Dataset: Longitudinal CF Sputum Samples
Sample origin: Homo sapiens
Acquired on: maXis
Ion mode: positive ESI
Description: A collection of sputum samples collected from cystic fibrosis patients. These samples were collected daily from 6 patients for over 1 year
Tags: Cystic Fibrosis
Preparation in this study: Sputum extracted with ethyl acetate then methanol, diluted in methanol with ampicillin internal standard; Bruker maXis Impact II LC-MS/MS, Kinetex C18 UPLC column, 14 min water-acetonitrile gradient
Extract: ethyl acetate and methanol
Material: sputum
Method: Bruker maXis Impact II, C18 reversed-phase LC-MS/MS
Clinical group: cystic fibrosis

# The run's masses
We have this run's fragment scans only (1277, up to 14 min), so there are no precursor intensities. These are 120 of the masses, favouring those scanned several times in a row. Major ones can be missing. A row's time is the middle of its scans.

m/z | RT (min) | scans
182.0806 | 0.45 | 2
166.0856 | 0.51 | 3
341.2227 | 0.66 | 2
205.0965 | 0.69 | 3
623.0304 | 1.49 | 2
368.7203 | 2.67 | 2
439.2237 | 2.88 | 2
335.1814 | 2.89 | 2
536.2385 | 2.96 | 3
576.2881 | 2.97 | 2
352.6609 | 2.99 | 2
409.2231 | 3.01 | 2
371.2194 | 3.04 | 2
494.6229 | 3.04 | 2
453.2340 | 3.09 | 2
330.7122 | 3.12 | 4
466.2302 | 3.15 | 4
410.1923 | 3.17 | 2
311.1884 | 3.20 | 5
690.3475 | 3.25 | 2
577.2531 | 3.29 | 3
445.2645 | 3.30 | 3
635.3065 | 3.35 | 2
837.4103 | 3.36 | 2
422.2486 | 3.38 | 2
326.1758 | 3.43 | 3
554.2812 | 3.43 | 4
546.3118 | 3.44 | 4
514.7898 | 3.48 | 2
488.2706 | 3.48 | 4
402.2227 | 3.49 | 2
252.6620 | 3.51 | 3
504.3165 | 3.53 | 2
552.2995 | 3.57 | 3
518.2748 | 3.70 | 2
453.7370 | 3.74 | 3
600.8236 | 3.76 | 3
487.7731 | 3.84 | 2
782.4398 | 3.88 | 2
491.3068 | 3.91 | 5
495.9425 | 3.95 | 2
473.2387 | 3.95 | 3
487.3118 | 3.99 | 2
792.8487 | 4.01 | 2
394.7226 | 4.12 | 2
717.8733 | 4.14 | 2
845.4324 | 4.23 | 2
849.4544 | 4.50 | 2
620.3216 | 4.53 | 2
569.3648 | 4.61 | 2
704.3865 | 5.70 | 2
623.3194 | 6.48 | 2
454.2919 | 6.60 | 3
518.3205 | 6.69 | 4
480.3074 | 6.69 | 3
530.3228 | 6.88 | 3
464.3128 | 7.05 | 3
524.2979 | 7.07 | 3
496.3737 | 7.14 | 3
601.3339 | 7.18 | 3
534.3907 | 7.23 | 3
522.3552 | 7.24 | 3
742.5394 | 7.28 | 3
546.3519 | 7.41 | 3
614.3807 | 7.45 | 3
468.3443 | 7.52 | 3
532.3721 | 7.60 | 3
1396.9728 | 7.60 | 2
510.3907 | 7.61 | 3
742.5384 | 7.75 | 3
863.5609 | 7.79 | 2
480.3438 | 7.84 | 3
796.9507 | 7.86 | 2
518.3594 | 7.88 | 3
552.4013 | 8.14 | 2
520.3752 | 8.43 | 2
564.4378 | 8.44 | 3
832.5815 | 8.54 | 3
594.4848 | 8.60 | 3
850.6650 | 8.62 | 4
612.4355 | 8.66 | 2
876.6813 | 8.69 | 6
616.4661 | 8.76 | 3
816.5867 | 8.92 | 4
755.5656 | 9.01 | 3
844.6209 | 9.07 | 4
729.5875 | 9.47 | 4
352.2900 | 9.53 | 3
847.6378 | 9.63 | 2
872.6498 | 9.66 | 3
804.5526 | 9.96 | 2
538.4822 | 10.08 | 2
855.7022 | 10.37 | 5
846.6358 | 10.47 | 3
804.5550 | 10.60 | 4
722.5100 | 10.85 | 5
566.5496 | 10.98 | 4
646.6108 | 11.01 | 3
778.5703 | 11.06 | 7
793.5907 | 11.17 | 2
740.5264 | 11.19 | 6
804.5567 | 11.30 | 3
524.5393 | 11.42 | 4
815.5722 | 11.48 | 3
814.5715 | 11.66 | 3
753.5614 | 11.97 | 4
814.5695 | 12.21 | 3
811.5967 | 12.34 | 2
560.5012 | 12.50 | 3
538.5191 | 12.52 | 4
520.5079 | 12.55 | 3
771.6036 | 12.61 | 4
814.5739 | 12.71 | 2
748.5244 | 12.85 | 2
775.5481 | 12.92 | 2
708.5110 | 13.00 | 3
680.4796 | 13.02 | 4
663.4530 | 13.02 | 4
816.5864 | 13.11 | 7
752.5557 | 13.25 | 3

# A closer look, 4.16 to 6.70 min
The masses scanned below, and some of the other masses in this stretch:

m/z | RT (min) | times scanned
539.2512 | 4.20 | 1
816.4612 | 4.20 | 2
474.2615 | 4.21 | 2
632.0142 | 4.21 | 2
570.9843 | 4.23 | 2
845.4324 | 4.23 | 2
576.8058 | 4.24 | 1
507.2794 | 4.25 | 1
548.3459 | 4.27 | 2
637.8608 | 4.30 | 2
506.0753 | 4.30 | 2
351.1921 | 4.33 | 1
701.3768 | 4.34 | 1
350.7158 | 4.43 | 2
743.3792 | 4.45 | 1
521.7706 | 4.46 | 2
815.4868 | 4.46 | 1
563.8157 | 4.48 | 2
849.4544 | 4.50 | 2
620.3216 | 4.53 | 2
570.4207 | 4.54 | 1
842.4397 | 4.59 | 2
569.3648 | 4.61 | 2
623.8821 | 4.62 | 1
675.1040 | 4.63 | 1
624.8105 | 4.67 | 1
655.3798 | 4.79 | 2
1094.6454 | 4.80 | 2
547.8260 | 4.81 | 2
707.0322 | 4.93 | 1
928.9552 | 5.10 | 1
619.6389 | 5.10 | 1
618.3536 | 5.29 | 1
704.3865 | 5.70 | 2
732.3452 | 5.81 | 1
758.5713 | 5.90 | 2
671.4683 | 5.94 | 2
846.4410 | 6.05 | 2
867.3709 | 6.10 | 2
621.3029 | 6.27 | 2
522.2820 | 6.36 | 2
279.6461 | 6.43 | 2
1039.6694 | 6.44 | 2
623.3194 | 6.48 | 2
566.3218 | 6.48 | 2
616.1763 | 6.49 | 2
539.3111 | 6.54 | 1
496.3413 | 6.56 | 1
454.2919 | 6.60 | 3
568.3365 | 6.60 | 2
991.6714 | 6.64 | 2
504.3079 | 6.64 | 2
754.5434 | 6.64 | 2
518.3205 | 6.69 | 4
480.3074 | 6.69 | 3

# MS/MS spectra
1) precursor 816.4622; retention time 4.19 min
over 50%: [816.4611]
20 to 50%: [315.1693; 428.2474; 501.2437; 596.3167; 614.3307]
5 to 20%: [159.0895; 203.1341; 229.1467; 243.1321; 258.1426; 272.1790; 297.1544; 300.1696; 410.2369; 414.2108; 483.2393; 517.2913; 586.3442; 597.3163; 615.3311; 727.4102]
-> Tentative composition C39H62N9O10+. Estimated probability 0.52.
Annotated peaks: m/z 816.4611 precursor | m/z 727.4102 C36H55N8O8+ (C3H7NO2 lost) | m/z 483.2393 C17H35N6O10+ | m/z 315.1693 C18H23N2O3+ | m/z 300.1696 C17H22N3O2+ | m/z 243.1321 C11H19N2O4+

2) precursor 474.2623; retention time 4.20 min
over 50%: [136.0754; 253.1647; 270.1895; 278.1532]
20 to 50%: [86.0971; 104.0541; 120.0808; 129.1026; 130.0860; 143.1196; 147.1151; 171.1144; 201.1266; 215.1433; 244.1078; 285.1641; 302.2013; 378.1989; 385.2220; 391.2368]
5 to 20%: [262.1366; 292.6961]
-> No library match. No formula scored well. Fragments with one fitting formula: 136.0754 C8H10NO+, 130.0860 C6H12NO2+, 120.0808 C8H10N+. Often a marker: 136.0754 (tyrosine immonium), 120.0808 (phenylalanine immonium); isomers are possible.

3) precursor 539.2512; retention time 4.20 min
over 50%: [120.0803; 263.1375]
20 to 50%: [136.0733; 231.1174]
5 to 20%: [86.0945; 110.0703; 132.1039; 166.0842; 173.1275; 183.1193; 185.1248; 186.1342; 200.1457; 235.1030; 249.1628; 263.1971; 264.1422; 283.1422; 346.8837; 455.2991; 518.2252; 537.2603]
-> Tentative composition C28H35N4O7+. This scan alone may not settle the call. Estimated probability 0.69.
Annotated peaks: m/z 283.1422 C17H19N2O2+ | m/z 263.1375 C14H19N2O3+ | m/z 249.1628 C19H21+ | m/z 235.1030 C7H15N4O5+ | m/z 173.1275 C8H17N2O2+ | m/z 166.0842 C7H10N4O+• | m/z 120.0803 C8H10N+ | m/z 110.0703 C5H8N3+

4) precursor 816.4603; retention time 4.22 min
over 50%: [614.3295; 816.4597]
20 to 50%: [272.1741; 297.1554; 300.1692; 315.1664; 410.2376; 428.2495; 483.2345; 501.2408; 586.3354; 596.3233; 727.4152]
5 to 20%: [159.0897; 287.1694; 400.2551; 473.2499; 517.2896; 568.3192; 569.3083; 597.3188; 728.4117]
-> Tentative composition C39H62N9O10+. Estimated probability 0.52.
Annotated peaks: m/z 816.4597 precursor | m/z 586.3354 C33H48NO8+ | m/z 300.1692 C17H22N3O2+ | m/z 287.1694 C12H23N4O4+ | m/z 272.1741 C16H22N3O+

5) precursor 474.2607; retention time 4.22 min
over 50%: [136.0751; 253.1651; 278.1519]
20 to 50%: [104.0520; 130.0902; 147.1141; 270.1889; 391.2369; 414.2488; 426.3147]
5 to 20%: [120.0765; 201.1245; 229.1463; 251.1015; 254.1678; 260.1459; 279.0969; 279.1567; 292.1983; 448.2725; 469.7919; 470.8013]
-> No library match. No formula scored well. Fragments with one fitting formula: 136.0751 C8H10NO+. Often a marker: 136.0751 (tyrosine immonium); isomers are possible.

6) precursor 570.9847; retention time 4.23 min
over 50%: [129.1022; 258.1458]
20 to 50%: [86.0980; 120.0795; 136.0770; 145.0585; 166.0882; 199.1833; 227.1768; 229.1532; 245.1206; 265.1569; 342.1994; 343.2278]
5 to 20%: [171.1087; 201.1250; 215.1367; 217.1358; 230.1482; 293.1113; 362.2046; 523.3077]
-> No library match. No formula scored well. Fragments with one fitting formula: 129.1022 C6H13N2O+, 120.0795 C8H10N+. Often a marker: 120.0795 (phenylalanine immonium); isomers are possible.

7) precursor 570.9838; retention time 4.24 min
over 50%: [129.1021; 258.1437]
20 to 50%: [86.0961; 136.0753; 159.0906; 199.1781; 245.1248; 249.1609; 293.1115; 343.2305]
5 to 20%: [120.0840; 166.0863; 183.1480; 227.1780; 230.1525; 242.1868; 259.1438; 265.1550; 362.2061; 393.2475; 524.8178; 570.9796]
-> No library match. No formula scored well. Fragments with one fitting formula: 166.0863 C9H12NO2+, 159.0906 C10H11N2+, 136.0753 C8H10NO+, 129.1021 C6H13N2O+, 86.0961 C5H12N+. Often a marker: 159.0906 (tryptophan immonium), 136.0753 (tyrosine immonium), 86.0961 (leucine or isoleucine immonium); isomers are possible.

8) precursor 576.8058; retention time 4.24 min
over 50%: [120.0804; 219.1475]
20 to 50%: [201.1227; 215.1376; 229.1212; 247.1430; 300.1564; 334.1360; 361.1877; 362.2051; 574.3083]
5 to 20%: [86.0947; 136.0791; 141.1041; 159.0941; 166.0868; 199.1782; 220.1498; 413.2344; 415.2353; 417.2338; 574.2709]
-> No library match. No formula scored well. Fragments with one fitting formula: 120.0804 C8H10N+. Often a marker: 120.0804 (phenylalanine immonium); isomers are possible.

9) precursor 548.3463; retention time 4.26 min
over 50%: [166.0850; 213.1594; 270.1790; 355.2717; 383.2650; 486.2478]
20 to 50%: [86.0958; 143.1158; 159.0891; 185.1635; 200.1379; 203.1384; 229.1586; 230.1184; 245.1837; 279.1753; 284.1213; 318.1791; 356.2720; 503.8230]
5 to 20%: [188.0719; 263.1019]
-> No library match. No formula scored well. Fragments with one fitting formula: 86.0958 C5H12N+. Often a marker: 86.0958 (leucine or isoleucine immonium); isomers are possible.

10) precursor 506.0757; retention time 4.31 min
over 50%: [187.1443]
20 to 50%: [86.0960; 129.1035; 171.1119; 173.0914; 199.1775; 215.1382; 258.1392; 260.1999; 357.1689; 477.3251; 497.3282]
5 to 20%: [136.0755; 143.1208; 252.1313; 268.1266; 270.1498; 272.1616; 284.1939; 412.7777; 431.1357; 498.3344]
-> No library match. No formula scored well. Fragments with one fitting formula: 173.0914 C7H13N2O3+, 136.0755 C8H10NO+, 86.0960 C5H12N+. Often a marker: 86.0960 (leucine or isoleucine immonium); isomers are possible.

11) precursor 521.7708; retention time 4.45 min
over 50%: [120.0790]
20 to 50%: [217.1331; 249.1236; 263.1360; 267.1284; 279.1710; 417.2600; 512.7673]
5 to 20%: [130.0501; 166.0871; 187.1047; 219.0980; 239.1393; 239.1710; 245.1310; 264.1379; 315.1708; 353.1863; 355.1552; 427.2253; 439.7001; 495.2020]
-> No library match. No formula scored well. Fragments with one fitting formula: 130.0501 C5H8NO3+.

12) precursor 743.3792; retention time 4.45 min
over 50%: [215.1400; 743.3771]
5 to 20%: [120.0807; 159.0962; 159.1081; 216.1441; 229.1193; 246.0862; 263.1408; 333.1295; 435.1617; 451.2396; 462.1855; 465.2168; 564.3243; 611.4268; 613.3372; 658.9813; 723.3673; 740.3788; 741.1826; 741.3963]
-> Ion C38H48FN10O5+; neutral C38H47FN10O5, RDBE 20; structure open.
Annotated peaks: m/z 743.3771 precursor | m/z 723.3673 C38H47N10O5+ (HF lost) | m/z 215.1400 C8H16FN6+

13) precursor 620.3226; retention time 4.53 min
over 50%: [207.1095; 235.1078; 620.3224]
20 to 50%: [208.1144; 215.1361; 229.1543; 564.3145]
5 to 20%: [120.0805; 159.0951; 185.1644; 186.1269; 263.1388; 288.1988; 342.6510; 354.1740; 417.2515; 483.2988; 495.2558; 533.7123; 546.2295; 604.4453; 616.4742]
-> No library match. No formula scored well. Fragments with one fitting formula: 120.0805 C8H10N+. Often a marker: 120.0805 (phenylalanine immonium); isomers are possible.

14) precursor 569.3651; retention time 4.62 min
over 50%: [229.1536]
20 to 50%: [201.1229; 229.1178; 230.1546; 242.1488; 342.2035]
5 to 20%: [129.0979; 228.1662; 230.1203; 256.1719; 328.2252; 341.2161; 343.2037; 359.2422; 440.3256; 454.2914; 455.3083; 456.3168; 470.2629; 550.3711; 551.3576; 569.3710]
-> Tentative composition C27H49N6O7+. This scan alone may not settle the call. Estimated probability 0.80.
Annotated peaks: m/z 456.3168 C22H42N5O5+ (C5H7NO2 lost) | m/z 455.3083 C24H43N2O6+ (C3H6N4O lost) | m/z 440.3256 C25H40N6O+• | m/z 342.2035 C18H30O6+• | m/z 341.2161 C16H29N4O4+ | m/z 328.2252 C21H30NO2+ | m/z 242.1488 C11H20N3O3+ | m/z 229.1536 C11H21N2O3+ | m/z 201.1229 C9H17N2O3+

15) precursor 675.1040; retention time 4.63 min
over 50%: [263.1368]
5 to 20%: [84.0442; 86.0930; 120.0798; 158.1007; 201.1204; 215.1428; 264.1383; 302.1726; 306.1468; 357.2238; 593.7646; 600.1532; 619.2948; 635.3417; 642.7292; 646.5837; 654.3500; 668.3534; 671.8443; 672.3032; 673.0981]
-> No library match. No formula scored well. Fragments with one fitting formula: 120.0798 C8H10N+, 84.0442 C4H6NO+.

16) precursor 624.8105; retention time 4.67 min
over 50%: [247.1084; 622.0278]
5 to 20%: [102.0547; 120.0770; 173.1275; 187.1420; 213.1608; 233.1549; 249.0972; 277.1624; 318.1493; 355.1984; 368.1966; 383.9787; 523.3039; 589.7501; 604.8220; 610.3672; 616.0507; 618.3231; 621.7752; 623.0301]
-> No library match. No formula scored well. Fragments with one fitting formula: 102.0547 C4H8NO2+.

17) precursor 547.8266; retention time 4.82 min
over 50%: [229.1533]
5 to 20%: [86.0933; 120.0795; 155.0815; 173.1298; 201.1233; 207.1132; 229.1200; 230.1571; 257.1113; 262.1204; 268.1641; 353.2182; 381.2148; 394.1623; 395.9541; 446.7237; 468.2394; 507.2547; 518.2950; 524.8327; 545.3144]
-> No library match. No formula scored well. Fragments with one fitting formula: 120.0795 C8H10N+.

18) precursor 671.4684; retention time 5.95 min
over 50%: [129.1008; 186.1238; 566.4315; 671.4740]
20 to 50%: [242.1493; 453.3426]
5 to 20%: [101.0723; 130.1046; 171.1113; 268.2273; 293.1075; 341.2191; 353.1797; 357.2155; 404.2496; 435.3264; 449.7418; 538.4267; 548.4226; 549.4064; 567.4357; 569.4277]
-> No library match. No formula scored well.

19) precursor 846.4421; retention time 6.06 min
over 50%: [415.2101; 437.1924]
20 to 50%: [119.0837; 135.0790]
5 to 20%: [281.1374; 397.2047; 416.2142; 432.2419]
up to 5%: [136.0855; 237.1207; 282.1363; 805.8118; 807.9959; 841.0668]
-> C48H64NO12+; most likely C24H30O6 as [2M+NH4]+. No structure assigned. Another ion of the same compound would help confirm this. Estimated probability 0.70.
Annotated peaks: m/z 437.1924 C26H29O6+ | m/z 432.2419 C17H38NO11+ | m/z 415.2101 C24H31O6+ | m/z 397.2047 C17H33O10+ | m/z 281.1374 C15H21O5+ | m/z 135.0790 C9H11O+

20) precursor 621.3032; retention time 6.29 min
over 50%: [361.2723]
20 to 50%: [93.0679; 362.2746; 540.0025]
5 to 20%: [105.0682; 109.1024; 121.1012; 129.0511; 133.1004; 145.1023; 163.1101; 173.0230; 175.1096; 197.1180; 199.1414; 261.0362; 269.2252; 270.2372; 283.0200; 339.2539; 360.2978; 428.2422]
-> Ion formula C29H50O12P+; adduct and structure open. This scan alone may not settle the call.

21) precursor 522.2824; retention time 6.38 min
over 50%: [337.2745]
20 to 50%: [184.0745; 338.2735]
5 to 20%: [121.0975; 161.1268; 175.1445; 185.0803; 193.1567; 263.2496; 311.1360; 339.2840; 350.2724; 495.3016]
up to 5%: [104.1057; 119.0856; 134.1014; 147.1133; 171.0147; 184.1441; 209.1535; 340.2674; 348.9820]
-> Tentative composition C24H45NO9P+.

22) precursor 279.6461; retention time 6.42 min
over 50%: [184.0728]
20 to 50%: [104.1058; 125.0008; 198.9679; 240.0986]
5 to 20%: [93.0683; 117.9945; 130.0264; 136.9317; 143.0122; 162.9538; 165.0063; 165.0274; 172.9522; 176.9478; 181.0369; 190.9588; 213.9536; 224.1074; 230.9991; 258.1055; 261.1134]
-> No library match. No formula scored well.

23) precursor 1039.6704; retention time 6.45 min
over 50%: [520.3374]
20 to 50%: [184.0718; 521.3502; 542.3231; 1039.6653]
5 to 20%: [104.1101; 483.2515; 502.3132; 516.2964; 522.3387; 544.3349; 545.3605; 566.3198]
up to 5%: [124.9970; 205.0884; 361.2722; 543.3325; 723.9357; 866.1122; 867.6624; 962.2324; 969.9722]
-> Tentative composition C52H101N2O14P2+. This scan alone may not settle the call. Some main peaks are unassigned, so the spectrum may be mixed.

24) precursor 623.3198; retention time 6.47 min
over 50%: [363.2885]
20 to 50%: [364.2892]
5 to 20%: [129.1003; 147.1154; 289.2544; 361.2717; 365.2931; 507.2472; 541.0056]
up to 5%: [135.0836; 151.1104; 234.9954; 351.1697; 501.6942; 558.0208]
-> Tentatively the lipid LPI 20:3 (C29H51O12P, [M+H]+). This scan alone may not settle the call. Estimated probability 0.54.
Annotated peaks: m/z 507.2472 C27H40O7P+ | m/z 363.2885 C23H39O3+ | m/z 361.2717 C23H37O3+ | m/z 151.1104 C10H15O+ | m/z 147.1154 C11H15+

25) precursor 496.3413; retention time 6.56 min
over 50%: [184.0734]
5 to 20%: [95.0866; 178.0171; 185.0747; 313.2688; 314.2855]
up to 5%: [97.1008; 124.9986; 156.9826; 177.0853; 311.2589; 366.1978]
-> Ion formula C24H51NO7P+; adduct and structure open. Estimated probability 1.00.
Annotated peaks: m/z 124.9986 C2H6O4P+ | m/z 97.1008 C7H13+

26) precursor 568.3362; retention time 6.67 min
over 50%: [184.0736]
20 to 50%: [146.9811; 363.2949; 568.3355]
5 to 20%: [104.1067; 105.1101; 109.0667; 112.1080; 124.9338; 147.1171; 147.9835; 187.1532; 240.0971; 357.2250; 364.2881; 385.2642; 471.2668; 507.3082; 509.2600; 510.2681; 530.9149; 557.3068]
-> Tentative composition C28H52NNaO7P+.

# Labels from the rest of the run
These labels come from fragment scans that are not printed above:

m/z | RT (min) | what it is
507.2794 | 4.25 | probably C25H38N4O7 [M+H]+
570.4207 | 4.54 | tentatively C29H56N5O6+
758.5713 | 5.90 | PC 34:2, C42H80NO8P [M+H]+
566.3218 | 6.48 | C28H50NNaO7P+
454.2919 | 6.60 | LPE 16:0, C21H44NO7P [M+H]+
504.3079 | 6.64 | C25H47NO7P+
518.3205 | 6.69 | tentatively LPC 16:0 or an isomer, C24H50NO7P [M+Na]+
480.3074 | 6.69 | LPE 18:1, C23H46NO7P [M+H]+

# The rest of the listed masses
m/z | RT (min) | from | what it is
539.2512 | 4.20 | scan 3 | tentatively C28H35N4O7+
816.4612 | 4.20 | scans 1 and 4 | tentatively C39H62N9O10+
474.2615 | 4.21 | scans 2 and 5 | unlabelled
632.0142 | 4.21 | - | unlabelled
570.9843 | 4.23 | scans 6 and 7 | unlabelled
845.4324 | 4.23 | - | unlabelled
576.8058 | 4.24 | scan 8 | unlabelled
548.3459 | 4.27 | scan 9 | unlabelled
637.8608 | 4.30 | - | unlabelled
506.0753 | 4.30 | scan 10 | unlabelled
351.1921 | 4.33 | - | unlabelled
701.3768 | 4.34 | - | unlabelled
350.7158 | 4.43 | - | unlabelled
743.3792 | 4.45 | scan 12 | C38H48FN10O5+
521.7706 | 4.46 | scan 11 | unlabelled
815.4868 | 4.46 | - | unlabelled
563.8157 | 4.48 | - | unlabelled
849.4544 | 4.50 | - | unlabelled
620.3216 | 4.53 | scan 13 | unlabelled
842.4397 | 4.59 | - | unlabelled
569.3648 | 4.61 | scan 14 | tentatively C27H49N6O7+
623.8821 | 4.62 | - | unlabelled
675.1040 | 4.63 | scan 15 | unlabelled
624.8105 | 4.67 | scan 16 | unlabelled
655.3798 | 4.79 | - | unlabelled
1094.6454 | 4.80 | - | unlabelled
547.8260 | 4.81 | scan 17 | unlabelled
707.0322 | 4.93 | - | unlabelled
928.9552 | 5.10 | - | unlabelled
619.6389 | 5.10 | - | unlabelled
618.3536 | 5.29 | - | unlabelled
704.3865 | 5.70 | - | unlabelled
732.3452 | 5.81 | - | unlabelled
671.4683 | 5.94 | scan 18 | unlabelled
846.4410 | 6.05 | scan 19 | probably C24H30O6 [2M+NH4]+
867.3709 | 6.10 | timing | probably [2M+K]+ of the molecule that gives 846.4410 (C24H30O6)
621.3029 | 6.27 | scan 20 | probably C29H50O12P+
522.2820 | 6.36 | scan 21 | tentatively C24H45NO9P+
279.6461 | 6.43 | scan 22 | unlabelled
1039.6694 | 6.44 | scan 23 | tentatively C52H101N2O14P2+ (the spectrum may be mixed)
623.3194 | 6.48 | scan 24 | tentatively LPI 20:3, C29H51O12P [M+H]+
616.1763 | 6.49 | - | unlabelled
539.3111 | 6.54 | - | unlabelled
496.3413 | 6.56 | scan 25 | C24H51NO7P+
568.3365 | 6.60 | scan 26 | tentatively C28H52NNaO7P+
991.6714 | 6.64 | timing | probably [2M+H]+ of the molecule that gives 518.3205 (tentatively LPC 16:0 or an isomer)
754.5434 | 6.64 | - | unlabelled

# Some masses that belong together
- At 6.05 min, 2 masses probably come from one molecule, C24H30O6: 846.4410 [2M+NH4]+ and 867.3709 [2M+K]+.
- At 6.69 min, 2 masses probably come from one molecule, tentatively LPC 16:0 or an isomer (C24H50NO7P): 518.3205 [M+Na]+ and 991.6714 [2M+H]+.